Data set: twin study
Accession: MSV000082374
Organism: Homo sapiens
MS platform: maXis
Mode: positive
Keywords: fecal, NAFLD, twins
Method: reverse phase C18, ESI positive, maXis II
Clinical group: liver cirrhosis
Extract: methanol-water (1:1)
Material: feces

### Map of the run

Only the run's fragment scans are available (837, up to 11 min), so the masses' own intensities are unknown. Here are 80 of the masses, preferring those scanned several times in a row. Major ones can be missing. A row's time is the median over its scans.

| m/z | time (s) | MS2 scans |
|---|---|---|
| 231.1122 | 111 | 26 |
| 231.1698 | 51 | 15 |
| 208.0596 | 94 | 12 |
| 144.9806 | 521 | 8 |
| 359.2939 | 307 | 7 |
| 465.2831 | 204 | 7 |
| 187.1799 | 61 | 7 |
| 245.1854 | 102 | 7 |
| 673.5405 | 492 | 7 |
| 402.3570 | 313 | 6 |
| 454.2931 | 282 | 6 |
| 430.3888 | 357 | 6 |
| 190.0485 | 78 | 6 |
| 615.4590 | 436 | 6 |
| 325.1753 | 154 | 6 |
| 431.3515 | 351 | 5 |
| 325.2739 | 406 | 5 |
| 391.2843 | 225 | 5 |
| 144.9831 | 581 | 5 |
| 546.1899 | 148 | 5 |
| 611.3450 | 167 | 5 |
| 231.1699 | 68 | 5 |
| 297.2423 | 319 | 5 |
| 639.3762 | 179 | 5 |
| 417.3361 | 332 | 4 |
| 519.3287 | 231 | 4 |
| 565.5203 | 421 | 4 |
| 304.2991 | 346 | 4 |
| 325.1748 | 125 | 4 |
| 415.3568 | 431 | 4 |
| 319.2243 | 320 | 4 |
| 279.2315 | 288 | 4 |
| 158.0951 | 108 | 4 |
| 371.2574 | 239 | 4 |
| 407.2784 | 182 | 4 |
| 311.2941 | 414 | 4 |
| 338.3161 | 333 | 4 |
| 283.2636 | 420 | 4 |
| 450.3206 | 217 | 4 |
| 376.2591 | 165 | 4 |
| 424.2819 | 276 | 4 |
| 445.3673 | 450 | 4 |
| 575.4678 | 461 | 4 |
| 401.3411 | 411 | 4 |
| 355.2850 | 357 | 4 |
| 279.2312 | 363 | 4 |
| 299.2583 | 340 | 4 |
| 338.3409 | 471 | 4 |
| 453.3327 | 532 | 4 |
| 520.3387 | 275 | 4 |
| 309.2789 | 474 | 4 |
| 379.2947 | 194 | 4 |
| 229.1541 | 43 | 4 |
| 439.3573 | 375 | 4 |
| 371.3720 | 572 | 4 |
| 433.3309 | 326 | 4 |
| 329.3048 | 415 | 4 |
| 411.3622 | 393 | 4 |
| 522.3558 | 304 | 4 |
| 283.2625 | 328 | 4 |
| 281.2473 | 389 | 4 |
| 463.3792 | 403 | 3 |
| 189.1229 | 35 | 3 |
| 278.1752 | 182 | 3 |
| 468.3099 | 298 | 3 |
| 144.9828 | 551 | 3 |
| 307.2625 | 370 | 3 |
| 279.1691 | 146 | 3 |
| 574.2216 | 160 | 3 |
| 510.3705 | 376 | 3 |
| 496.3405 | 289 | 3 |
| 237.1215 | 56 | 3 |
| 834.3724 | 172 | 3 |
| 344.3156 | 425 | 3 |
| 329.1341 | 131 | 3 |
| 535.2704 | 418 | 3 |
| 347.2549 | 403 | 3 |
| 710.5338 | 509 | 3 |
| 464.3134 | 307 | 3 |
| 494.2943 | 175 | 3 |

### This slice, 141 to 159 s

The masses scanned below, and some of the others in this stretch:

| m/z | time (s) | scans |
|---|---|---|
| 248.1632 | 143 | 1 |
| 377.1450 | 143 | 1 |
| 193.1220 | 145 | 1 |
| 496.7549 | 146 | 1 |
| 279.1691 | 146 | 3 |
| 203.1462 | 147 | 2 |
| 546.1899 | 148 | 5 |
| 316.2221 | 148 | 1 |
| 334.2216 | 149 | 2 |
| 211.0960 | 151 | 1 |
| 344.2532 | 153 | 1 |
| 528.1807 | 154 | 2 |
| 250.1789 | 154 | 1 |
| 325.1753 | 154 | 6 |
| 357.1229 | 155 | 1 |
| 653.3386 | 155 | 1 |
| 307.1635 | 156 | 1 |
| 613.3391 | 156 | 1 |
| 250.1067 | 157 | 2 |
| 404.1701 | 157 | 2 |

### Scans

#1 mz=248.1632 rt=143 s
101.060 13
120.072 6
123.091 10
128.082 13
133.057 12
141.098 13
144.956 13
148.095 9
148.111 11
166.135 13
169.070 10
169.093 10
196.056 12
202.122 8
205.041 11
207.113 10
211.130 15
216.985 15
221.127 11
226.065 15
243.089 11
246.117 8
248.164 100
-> Ion formula probably C15H22NO2+. This scan alone may not settle the call.

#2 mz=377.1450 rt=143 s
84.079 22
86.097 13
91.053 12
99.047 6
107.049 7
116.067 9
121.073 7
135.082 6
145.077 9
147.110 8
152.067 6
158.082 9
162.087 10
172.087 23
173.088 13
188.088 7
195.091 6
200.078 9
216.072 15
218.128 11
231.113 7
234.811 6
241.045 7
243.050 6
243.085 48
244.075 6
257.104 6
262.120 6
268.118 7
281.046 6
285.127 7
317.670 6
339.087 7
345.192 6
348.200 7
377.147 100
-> Small ions: 107.049 C7H7O+, 91.053 C7H7+, 86.097 C5H12N+. Often a marker: 91.053 (benzyl or tropylium), 86.097 (leucine or isoleucine immonium); isomers are possible.

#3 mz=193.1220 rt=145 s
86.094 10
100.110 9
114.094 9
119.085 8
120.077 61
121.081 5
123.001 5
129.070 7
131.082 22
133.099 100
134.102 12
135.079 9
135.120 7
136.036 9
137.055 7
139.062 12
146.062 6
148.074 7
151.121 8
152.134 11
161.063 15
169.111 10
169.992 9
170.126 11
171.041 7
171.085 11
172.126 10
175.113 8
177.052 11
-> Small ions: 119.085 C9H11+.

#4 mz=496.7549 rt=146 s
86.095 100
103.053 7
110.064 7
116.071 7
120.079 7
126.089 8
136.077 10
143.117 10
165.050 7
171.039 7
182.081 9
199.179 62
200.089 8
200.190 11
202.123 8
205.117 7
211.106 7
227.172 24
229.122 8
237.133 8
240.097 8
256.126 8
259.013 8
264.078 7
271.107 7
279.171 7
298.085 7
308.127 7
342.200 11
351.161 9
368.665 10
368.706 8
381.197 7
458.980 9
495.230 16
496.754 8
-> Small ions: 171.039 C6H7N2O4+, 86.095 C5H12N+. Often a marker: 86.095 (leucine or isoleucine immonium); isomers are possible.

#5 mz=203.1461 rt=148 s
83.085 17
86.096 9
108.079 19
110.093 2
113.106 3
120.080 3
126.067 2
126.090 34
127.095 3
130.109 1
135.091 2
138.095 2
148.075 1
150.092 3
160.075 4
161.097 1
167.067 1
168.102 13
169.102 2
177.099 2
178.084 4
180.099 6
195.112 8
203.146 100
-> Small ions: 83.085 C6H11+.

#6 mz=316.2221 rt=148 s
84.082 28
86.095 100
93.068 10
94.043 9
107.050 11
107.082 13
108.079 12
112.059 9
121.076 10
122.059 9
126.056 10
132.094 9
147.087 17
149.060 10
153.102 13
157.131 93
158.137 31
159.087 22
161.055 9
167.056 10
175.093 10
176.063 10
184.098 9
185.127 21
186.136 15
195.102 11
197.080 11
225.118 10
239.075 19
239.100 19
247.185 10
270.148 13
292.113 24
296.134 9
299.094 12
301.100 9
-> Ion formula probably C15H30N3O4+. This scan alone may not settle the call. Some main peaks are unassigned, so the spectrum may be mixed.

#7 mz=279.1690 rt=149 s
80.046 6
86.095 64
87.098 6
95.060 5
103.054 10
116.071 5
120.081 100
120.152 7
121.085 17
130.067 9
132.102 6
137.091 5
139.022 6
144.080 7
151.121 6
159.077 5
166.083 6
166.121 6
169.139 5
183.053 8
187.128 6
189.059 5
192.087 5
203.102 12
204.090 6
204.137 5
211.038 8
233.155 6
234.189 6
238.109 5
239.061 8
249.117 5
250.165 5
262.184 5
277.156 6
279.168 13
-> [M+H]+ of C15H22N2O3; a weak lead is H-Leu-Phe-OH, CC(C)CC(N)C(=O)NC(Cc1ccccc1)C(=O)O or something close to it. (p = 0.58). Likely class: Carboxylic acids and derivatives.
Ranked candidates for C15H22N2O3 [M+H]+:
  0.20 H-Leu-Phe-OH, CC(C)CC(N)C(=O)NC(Cc1ccccc1)C(=O)O
  0.04 H-Ile-Phe, CCC(C)C(N)C(=O)NC(Cc1ccccc1)C(=O)O
  0.03 H-Phe-Leu-OH, CC(C)CC(NC(=O)C(N)Cc1ccccc1)C(=O)O
  0.73 not listed
Fragment ions:
  86.095 C5H12N+ loss of C10H11NO3
  95.060 C5H7N2+ loss of C10H16O3
  103.054 C8H7+ loss of C7H16N2O3
  116.071 C5H10NO2+ loss of C10H13NO
  120.081 C8H10N+ loss of C7H13NO3
  132.102 C6H14NO2+ loss of C9H9NO
  137.091 C4H13N2O3+ loss of C11H10
  144.080 C10H10N+ loss of C5H13NO3
  166.121 C10H16NO+ loss of C5H7NO2
  204.137 C13H18NO+ loss of C2H5NO2
  279.168 C15H23N2O3+ (precursor)

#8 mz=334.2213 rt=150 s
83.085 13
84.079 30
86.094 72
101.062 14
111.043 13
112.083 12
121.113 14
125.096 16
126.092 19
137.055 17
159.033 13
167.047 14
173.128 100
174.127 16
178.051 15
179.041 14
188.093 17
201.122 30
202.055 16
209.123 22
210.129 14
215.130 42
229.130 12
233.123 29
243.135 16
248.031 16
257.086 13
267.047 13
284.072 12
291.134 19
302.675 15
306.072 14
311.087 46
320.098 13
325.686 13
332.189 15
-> Small ions: 126.092 C7H12NO+, 83.085 C6H11+.

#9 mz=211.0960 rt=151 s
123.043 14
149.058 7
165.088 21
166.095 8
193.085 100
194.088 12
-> C11H15O4+; most likely C11H14O4 as [M+H]+. No structure assigned. This scan alone may not settle the call. (p = 0.73).
Fragment ions:
  123.043 C7H7O2+ loss of C4H8O2
  149.058 C9H9O2+ loss of C2H6O2
  193.085 C11H13O3+ loss of H2O

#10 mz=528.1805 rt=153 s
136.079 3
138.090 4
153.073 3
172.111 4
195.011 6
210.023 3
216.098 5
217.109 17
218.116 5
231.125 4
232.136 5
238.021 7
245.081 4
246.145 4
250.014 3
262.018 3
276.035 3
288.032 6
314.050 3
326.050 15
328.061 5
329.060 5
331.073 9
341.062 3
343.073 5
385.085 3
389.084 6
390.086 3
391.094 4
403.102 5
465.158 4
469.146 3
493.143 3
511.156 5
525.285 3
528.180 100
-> Mass differences fit H2O + NH3 to 493.143. Small ions: 172.111 C12H14N+. Candidate ion formulas, none certain: C23H34N3O7S2+, score 0.13.

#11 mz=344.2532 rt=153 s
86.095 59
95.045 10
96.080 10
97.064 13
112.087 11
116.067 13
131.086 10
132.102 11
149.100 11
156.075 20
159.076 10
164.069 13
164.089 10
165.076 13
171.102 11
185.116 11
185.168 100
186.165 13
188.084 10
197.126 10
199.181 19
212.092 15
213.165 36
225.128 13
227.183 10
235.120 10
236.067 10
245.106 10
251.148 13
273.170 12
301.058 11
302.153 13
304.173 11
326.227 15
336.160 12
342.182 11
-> Ion formula probably C17H34N3O4+. This scan alone may not settle the call.

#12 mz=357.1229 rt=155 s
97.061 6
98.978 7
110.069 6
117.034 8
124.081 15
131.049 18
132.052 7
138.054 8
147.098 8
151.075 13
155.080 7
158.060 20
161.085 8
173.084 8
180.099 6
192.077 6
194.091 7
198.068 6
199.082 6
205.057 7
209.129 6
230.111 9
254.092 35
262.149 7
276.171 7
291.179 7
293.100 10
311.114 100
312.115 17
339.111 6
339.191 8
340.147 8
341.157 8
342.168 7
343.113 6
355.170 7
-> Ion formula probably C22H17N2O3+.

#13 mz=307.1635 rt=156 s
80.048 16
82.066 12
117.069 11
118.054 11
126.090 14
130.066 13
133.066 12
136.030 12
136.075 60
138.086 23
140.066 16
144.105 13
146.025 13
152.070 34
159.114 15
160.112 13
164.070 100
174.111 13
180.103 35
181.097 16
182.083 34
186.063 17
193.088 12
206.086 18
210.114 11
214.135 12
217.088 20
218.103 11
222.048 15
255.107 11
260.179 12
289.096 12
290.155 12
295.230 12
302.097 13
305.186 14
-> Ion formula probably C16H23N2O4+. This scan alone may not settle the call. (p = 0.78).
Fragment ions:
  80.048 C5H6N+
  117.069 C9H9+ loss of C7H14N2O4
  126.090 C7H12NO+ loss of C9H11NO3
  136.075 C8H10NO+ loss of C8H13NO3
  152.070 C8H10NO2+ loss of C8H13NO2
  160.112 C11H14N+ loss of C5H9NO4
  164.070 C9H10NO2+ loss of C7H13NO2
  174.111 C8H16NO3+ loss of C8H7NO
  181.097 C9H13N2O2+ loss of C7H10O2
  186.063 C7H10N2O4+•
  193.088 C14H11N+•
  210.114 C14H14N2+•
  214.135 C15H18O+•
  217.088 C16H11N+•
  218.103 C12H14N2O2+•

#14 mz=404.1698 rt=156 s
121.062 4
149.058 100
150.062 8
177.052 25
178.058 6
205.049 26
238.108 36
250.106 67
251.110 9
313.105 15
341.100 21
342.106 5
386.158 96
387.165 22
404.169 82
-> Composition C21H26NO7+; not identified further. (p = 0.99).
Fragment ions:
  205.049 C11H9O4+ loss of C10H17NO3
  238.108 C12H16NO4+ loss of C9H10O3
  250.106 C13H16NO4+ loss of C8H10O3
  313.105 C18H17O5+ loss of C3H9NO2
  341.100 C19H17O6+
  386.158 C21H24NO6+ loss of H2O
  387.165 C21H25NO6+•
  404.169 C21H26NO7+ (precursor)

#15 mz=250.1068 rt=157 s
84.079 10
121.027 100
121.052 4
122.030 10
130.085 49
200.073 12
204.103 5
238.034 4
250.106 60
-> Ion formula probably C13H16NO4+. This scan alone may not settle the call. Some main peaks are unassigned, so the spectrum may be mixed.

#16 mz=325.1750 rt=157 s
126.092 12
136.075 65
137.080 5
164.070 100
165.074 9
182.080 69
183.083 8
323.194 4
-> Ion formula probably C16H25N2O5+. This scan alone may not settle the call. (p = 0.71).
Fragment ions:
  126.092 C7H12NO+ loss of C9H13NO4
  136.075 C8H10NO+ loss of C8H15NO4
  164.070 C9H10NO2+ loss of C7H15NO3
  182.080 C9H12NO3+ loss of C7H13NO2

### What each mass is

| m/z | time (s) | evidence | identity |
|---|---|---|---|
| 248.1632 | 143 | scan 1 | tentatively C15H22NO2+ |
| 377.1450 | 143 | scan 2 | unlabelled |
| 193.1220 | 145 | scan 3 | unlabelled |
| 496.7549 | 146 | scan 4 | unlabelled |
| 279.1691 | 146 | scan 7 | tentatively H-Leu-Phe-OH or an isomer, C15H22N2O3 [M+H]+ |
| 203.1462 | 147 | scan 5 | unlabelled |
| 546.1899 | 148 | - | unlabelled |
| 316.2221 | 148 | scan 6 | tentatively C15H30N3O4+ (the spectrum may be mixed) |
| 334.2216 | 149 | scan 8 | unlabelled |
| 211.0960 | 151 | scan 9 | probably C11H14O4 [M+H]+ |
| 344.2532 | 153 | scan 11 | tentatively C17H34N3O4+ |
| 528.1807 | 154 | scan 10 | unlabelled |
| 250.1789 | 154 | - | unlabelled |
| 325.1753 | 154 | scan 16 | tentatively C16H25N2O5+ |
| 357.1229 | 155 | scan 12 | tentatively C22H17N2O3+ |
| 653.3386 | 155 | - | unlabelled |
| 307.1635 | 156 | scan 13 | tentatively C16H23N2O4+ |
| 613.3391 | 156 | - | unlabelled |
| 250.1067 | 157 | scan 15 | tentatively C13H16NO4+ (the spectrum may be mixed) |
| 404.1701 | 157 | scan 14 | C21H26NO7+ |